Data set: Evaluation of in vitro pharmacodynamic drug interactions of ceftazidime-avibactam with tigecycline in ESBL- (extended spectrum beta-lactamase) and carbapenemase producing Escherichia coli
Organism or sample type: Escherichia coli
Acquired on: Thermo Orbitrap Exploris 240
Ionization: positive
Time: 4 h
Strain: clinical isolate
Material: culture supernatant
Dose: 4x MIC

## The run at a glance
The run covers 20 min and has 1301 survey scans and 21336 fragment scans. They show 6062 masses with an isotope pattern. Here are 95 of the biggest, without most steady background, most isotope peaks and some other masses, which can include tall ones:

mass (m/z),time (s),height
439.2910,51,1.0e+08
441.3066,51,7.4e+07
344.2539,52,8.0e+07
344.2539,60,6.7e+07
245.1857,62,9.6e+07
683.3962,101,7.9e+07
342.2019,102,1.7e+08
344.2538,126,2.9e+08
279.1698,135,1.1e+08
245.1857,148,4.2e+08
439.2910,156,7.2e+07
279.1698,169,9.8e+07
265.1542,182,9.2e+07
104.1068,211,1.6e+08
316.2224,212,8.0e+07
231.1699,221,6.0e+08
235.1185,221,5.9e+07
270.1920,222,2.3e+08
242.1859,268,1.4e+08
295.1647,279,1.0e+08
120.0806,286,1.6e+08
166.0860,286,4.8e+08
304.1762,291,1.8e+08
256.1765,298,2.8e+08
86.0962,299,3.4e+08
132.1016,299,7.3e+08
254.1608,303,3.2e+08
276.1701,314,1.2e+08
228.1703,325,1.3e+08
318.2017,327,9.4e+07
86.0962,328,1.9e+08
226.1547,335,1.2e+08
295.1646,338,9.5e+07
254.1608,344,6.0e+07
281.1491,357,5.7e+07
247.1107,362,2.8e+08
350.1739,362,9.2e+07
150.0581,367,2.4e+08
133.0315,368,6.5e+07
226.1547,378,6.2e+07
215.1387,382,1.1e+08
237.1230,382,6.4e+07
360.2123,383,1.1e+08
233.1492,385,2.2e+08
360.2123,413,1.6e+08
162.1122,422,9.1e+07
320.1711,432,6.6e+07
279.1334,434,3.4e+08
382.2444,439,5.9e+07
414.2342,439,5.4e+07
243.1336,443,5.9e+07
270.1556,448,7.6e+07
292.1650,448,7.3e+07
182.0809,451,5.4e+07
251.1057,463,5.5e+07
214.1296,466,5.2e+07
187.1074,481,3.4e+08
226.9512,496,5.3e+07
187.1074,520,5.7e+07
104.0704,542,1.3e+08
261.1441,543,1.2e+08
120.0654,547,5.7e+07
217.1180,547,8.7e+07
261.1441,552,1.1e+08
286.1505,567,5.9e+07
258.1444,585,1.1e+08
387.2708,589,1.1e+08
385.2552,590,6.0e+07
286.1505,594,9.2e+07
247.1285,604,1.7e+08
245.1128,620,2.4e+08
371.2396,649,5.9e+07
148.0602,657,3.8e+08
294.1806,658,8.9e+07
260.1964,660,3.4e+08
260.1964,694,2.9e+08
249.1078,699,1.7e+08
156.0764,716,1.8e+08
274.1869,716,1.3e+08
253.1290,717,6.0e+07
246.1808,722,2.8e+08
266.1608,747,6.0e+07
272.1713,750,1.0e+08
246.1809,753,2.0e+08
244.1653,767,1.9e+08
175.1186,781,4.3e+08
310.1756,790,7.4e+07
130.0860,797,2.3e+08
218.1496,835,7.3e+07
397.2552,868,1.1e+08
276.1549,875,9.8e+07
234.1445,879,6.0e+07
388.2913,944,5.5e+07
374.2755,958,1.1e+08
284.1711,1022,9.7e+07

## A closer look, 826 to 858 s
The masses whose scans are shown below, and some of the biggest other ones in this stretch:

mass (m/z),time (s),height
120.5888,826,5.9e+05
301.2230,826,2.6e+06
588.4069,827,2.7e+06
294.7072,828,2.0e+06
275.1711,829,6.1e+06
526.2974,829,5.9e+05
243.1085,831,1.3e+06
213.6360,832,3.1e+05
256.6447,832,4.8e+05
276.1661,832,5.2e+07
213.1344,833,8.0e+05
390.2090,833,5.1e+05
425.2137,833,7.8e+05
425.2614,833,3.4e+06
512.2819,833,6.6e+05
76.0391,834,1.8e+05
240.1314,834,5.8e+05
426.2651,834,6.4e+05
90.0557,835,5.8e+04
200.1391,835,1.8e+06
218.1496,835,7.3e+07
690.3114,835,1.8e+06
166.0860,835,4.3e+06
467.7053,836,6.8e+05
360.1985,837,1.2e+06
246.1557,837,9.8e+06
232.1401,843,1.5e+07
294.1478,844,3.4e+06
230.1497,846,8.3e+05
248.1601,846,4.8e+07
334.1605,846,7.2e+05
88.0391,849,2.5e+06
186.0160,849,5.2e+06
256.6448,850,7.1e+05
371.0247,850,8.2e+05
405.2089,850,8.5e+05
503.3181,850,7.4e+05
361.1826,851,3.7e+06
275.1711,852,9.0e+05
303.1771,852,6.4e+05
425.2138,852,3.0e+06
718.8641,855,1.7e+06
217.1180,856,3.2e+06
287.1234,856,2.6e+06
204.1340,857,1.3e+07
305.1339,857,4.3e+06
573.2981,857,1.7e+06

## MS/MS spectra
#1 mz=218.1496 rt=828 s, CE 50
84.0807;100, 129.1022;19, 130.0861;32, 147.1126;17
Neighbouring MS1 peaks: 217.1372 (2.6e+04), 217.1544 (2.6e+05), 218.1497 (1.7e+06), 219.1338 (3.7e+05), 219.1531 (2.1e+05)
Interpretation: Composition C9H20N3O3+; not identified further. Class: Carboxylic acids and derivatives.
Peak assignments:
  147.1126 C6H15N2O2+ (loss of C3H5NO)
  130.0861 C6H12NO2+ (loss of C3H8N2O)
  129.1022 C6H13N2O+ (loss of C3H7NO2)
  84.0807 C5H10N+ (loss of C4H10N2O3)

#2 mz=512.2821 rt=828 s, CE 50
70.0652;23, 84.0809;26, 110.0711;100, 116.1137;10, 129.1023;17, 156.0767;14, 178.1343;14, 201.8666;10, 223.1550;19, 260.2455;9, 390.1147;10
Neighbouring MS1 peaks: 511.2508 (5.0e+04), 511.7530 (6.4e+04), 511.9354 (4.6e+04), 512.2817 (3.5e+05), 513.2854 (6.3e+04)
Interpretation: C22H38N7O7+; most likely C22H37N7O7 as [M+H]+. No structure assigned. Class: Polypeptides.
Peak assignments:
  223.1550 C11H19N4O+
  178.1343 C10H16N3+
  156.0767 C6H10N3O2+
  129.1023 C6H13N2O+
  110.0711 C5H8N3+
  84.0809 C5H10N+
  70.0652 C4H8N+
Chance of each structure for C22H37N7O7 [M+H]+:
  0.06 CCC(C)C(NC(=O)C(N)Cc1cnc[nH]1)C(=O)NC(CCCCN)C(=O)NC(CC(=O)O)C(=O)O (in silico)
  0.04 CC(C)CC(NC(=O)C(N)Cc1cnc[nH]1)C(=O)NC(CCCCN)C(=O)NC(CC(=O)O)C(=O)O (in silico)
  0.90 none of these

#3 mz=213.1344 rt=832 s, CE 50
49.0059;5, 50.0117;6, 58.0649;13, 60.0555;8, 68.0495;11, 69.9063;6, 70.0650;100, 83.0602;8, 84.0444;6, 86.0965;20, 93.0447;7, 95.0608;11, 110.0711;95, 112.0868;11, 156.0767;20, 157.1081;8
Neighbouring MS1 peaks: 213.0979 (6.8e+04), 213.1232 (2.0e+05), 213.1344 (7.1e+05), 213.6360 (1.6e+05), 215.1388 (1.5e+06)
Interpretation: C9H17N4O2+; most likely C9H16N4O2 as [M+H]+. No structure assigned. Class: Carboxylic acids and derivatives.
Peak assignments:
  157.1081 C6H13N4O+ (loss of C3H4O)
  156.0767 C6H10N3O2+ (loss of C3H7N)
  112.0868 C5H10N3+ (loss of C4H7NO2)
  110.0711 C5H8N3+ (loss of C4H9NO2)
  95.0608 C5H7N2+ (loss of C4H10N2O2)
  93.0447 C5H5N2+ (loss of C4H12N2O2)
  86.0965 C5H12N+ (loss of C4H5N3O2)
  84.0444 C4H6NO+ (loss of C5H11N3O)
  83.0602 C4H7N2+ (loss of C5H10N2O2)
  70.0650 C4H8N+ (loss of C5H9N3O2)
  68.0495 C4H6N+ (loss of C5H11N3O2)
  58.0649 C3H8N+ (loss of C6H9N3O2)

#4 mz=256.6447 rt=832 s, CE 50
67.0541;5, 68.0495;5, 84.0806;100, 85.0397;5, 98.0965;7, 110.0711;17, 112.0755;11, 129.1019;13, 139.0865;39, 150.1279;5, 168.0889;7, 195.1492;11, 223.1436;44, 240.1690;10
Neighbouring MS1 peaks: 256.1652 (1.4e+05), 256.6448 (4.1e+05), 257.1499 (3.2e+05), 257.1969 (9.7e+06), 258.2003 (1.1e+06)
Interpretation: No formula scored well. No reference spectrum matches.

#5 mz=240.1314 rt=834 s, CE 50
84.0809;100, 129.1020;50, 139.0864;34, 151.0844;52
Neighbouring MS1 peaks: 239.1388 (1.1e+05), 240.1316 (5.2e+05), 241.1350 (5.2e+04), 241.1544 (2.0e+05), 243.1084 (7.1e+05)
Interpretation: [M+Na]+ of C9H19N3O3; a weak lead is lysyl-alanine, CC(NC(=O)C(N)CCCCN)C(=O)O or something close to it. Class: Carboxylic acids and derivatives. Another ion of the same compound would help confirm this.
Peak assignments:
  151.0844 C6H12N2NaO+ (loss of C3H7NO2)
  139.0864 C7H11N2O+
  129.1020 C6H13N2O+ (loss of C3H6NNaO2)
  84.0809 C5H10N+ (loss of C4H9N2NaO3)

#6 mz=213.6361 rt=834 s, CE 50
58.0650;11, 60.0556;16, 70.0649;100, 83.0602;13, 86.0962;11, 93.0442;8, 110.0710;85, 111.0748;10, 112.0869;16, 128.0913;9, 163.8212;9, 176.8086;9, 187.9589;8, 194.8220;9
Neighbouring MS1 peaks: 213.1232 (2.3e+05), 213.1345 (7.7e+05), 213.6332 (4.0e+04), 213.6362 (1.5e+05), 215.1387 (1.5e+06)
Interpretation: No formula scored well. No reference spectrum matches.

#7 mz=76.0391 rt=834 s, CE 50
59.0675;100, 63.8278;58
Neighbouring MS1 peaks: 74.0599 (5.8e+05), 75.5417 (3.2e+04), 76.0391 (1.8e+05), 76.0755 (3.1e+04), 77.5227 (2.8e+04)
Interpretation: Best ion formula, uncertain: C2H6NO2+. This scan alone may not settle the call. Some main peaks are unassigned, so the spectrum may be mixed.

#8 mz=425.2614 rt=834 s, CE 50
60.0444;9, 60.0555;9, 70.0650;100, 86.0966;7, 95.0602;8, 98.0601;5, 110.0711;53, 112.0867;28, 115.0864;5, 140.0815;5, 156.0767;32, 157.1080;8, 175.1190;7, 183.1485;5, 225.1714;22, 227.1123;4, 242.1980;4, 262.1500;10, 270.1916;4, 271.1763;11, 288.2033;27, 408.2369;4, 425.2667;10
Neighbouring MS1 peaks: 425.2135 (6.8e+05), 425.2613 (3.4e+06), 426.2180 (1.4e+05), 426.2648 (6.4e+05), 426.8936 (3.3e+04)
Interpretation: Appears at about the same time as scan 3, and together they fit one molecule, C9H16N4O2, as [M+H]+ there and [2M+H]+ here. Without that clue: [M+H]+ of C18H32N8O4; a weak lead is CC(C)CC(NC(=O)C(N)CCCN=C(N)N)C(=O)NC(Cc1cnc[nH]1)C(=O)O or something close to it. Class: Polypeptides.
Peak assignments:
  288.2033 C12H26N5O3+ (loss of C6H7N3O)
  271.1763 C12H23N4O3+ (loss of C6H10N4O)
  270.1916 C12H24N5O2+ (loss of C6H9N3O2)
  262.1500 C9H20N5O4+ (loss of C9H13N3)
  242.1980 C11H24N5O+ (loss of C7H9N3O3)
  225.1714 C11H21N4O+
  183.1485 C10H19N2O+
  175.1190 C6H15N4O2+
  157.1080 C6H13N4O+
  156.0767 C6H10N3O2+
  140.0815 C6H10N3O+
  115.0864 C5H11N2O+
  112.0867 C5H10N3+
  110.0711 C5H8N3+
  98.0601 C5H8NO+
  95.0602 C5H7N2+
  86.0966 C5H12N+
  70.0650 C4H8N+
  60.0444 C2H6NO+
Chance of each structure for C18H32N8O4 [M+H]+:
  0.13 CC(C)CC(NC(=O)C(N)CCCN=C(N)N)C(=O)NC(Cc1cnc[nH]1)C(=O)O
  0.06 CCC(C)C(NC(=O)C(N)CCCN=C(N)N)C(=O)NC(Cc1cnc[nH]1)C(=O)O
  0.81 none of these

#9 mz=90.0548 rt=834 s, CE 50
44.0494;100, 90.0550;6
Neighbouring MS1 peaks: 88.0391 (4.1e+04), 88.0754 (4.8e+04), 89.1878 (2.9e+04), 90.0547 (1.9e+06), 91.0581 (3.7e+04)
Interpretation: C3H8NO2+; most likely C3H7NO2 as [M+H]+. No structure assigned. This scan alone may not settle the call.
Peak assignments:
  90.0550 C3H8NO2+ (precursor)
  44.0494 C2H6N+ (loss of CH2O2)
Chance of each structure for C3H7NO2 [M+H]+:
  0.31 Alanine, CC(N)C(=O)O
  0.03 Sarcosine, CNCC(=O)O
  0.03 beta-Alanine, NCCC(=O)O
  0.63 none of these

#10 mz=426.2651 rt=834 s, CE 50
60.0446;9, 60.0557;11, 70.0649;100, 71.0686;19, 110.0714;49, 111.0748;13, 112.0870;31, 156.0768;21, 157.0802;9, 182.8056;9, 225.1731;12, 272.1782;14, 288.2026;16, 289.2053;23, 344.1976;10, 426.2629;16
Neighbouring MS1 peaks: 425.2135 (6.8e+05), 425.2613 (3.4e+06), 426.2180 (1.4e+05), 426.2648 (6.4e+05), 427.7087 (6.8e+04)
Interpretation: [M+H]+ of C18H32N8O4; a weak lead is CCC(C)C(NC(=O)C(N)CCCN=C(N)N)C(=O)NC(Cc1cnc[nH]1)C(=O)O or something close to it. What was isolated is the M+1 isotope of that ion.

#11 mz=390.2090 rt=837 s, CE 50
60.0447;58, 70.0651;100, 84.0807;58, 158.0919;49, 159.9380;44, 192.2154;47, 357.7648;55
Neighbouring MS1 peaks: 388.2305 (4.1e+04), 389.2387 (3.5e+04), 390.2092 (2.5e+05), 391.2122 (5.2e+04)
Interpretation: C14H28N7O6+; most likely C14H27N7O6 as [M+H]+. No structure assigned. Class: Polypeptides. This scan alone may not settle the call.
Peak assignments:
  158.0919 C6H12N3O2+
  84.0807 C5H10N+
  70.0651 C4H8N+
  60.0447 C2H6NO+

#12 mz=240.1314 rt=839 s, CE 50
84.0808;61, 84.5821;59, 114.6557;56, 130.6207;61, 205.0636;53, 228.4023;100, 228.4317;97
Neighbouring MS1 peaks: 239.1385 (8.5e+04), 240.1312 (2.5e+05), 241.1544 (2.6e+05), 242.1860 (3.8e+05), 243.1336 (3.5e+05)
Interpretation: Composition C9H19N3NaO3+; not identified further. Another ion of the same compound would help confirm this. Some main peaks are unassigned, so the spectrum may be mixed.

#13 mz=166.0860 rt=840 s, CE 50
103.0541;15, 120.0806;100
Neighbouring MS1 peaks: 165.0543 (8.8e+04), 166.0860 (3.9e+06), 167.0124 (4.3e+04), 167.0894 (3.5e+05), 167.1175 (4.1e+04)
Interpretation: Level 2: Phenylalanine | C9H11NO2 | [M+H]+ | NC(Cc1ccccc1)C(=O)O. Belongs to Organic acids and derivatives > Carboxylic acids and derivatives.
Peak assignments:
  120.0806 C8H10N+ (loss of CH2O2)
  103.0541 C8H7+ (loss of CH5NO2)

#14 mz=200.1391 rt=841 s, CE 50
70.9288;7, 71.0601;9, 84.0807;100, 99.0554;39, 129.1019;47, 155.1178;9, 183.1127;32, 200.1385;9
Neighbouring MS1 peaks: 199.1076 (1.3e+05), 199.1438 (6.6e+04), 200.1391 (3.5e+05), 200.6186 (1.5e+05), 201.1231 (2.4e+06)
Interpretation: Composition C9H18N3O2+; not identified further.
Peak assignments:
  200.1385 C9H18N3O2+ (precursor)
  183.1127 C9H15N2O2+ (loss of NH3)
  155.1178 C8H15N2O+ (loss of CH3NO)
  129.1019 C6H13N2O+ (loss of C3H5NO)
  99.0554 C4H7N2O+ (loss of C5H11NO)
  84.0807 C5H10N+ (loss of C4H8N2O2)
  71.0601 C3H7N2+ (loss of C6H11NO2)

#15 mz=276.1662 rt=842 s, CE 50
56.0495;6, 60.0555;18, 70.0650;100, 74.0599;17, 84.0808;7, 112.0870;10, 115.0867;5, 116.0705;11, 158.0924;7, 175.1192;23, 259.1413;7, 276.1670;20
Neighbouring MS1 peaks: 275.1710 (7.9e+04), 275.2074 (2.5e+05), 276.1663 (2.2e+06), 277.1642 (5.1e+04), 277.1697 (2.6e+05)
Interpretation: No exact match. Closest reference: Valylarginine, CC(C)C(N)C(=O)NC(CCCN=C(N)N)C(=O)O ([M+H]+ 274.1874), shifted by +1.9793 (+O -CH2). (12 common, 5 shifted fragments) Formula C10H21N5O4, [M+H]+. Treat the relationship as a lead only.
Peak assignments:
  276.1670 C10H22N5O4+ (precursor)
  175.1192 C6H15N4O2+ (loss of C4H7NO2)
  158.0924 C6H12N3O2+ (loss of C4H10N2O2)
  116.0705 C5H10NO2+ (loss of C5H12N4O2)
  115.0867 C5H11N2O+ (loss of C5H11N3O3)
  112.0870 C5H10N3+ (loss of C5H12N2O4)
  84.0808 C5H10N+ (loss of C5H12N4O4)
  74.0599 C3H8NO+
  70.0650 C4H8N+

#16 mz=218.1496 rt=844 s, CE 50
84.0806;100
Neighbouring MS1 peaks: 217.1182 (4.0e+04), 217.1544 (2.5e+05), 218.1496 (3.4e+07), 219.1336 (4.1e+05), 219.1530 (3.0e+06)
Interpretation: Comes out with scan 5, and the two masses fit one molecule, C9H19N3O3, as [M+Na]+ there and [M+H]+ here. That would make the ion C9H20N3O3+.
Peak assignments:
  84.0806 C5H10N+ (loss of C4H10N2O3)

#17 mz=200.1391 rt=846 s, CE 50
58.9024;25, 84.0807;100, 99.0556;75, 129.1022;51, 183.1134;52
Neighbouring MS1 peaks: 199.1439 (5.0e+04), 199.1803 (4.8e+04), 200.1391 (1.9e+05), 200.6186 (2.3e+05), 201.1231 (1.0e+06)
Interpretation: Composition C9H18N3O2+; not identified further.
Peak assignments:
  183.1134 C9H15N2O2+ (loss of NH3)
  129.1022 C6H13N2O+ (loss of C3H5NO)
  99.0556 C4H7N2O+ (loss of C5H11NO)
  84.0807 C5H10N+ (loss of C4H8N2O2)

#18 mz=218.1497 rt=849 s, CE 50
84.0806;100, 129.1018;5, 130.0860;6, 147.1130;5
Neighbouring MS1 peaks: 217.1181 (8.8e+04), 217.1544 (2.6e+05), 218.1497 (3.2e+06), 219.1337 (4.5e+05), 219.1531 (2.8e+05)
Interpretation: This mass peaks at the same time as that of scan 5, and the two masses fit one molecule, C9H19N3O3, as [M+Na]+ there and [M+H]+ here. That would make the ion C9H20N3O3+.
Peak assignments:
  147.1130 C6H15N2O2+ (loss of C3H5NO)
  130.0860 C6H12NO2+ (loss of C3H8N2O)
  129.1018 C6H13N2O+ (loss of C3H7NO2)
  84.0806 C5H10N+ (loss of C4H10N2O3)

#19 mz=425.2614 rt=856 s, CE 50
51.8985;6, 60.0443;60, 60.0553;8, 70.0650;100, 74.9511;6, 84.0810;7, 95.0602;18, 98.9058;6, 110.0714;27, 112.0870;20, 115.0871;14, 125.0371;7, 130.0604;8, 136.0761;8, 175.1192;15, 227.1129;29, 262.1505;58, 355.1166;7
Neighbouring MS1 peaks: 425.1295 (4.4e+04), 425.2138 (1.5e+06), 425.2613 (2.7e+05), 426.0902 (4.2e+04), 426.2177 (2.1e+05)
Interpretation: This mass peaks at the same time as that of scan 3, and together they fit one molecule, C9H16N4O2, as [M+H]+ there and [2M+H]+ here. Without that clue: Low-mass fragments fit 112.0870 C5H10N3+, 110.0714 C5H8N3+, 95.0602 C5H7N2+, 84.0810 C5H10N+, 70.0650 C4H8N+, 60.0443 C2H6NO+. Candidate ion formulas, none certain: C18H33N8O4+ 0.21. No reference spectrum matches. The spectrum may be mixed.

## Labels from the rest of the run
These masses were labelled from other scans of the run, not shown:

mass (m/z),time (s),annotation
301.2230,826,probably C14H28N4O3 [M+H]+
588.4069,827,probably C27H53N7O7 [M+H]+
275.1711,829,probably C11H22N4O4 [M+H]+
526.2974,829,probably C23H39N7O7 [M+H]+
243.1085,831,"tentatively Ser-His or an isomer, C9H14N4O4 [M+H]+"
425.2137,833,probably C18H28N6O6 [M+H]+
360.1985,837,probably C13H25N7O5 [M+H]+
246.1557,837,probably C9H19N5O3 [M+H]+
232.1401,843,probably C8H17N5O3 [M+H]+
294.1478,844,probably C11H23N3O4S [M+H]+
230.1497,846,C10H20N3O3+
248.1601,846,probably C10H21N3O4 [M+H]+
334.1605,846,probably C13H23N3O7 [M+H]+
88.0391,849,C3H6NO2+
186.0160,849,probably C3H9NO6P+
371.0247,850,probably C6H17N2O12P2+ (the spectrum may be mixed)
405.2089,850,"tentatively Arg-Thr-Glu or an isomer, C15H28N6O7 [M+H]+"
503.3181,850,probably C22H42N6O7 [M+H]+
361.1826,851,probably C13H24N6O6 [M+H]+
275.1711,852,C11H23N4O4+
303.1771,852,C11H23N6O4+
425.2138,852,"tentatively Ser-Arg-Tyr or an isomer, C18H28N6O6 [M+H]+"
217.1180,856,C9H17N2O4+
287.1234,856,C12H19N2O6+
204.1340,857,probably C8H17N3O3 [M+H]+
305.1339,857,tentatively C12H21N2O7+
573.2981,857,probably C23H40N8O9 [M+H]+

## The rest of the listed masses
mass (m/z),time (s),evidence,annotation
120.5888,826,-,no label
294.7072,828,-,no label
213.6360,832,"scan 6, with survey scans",probably an isotope peak of 213.1344
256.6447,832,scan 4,no label
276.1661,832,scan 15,probably C10H21N5O4 [M+H]+
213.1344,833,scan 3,probably C9H16N4O2 [M+H]+
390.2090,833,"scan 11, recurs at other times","probably C14H27N7O6 [M+H]+ (perhaps background, or a peak's tail)"
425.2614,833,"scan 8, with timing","tentatively CC(C)CC(NC(=O)C(N)CCCN=C(N)N)C(=O)NC(Cc1cnc[nH]1)C(=O)O or an isomer, C18H32N8O4 [M+H]+, though it may just be [2M+H]+ of the molecule that gives 213.1344 (C9H16N4O2)"
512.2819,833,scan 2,probably C22H37N7O7 [M+H]+
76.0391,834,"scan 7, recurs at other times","tentatively C2H6NO2+ (the spectrum may be mixed) (perhaps background, or a peak's tail)"
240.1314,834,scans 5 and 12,"tentatively lysyl-alanine or an isomer, C9H19N3O3 [M+Na]+"
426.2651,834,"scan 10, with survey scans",probably an isotope peak of 425.2614
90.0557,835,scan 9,probably C3H7NO2 [M+H]+
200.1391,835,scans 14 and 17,C9H18N3O2+
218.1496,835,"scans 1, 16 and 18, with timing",probably [M+H]+ of the molecule that gives 240.1314 (tentatively lysyl-alanine or an isomer)
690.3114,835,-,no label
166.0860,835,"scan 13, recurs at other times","putatively Phenylalanine, C9H11NO2 [M+H]+ (perhaps background, or a peak's tail)"
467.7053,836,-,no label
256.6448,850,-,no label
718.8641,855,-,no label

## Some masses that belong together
- At 834 s, 2 masses probably come from one molecule, tentatively lysyl-alanine or an isomer (C9H19N3O3): 240.1314 [M+Na]+ and 218.1496 [M+H]+.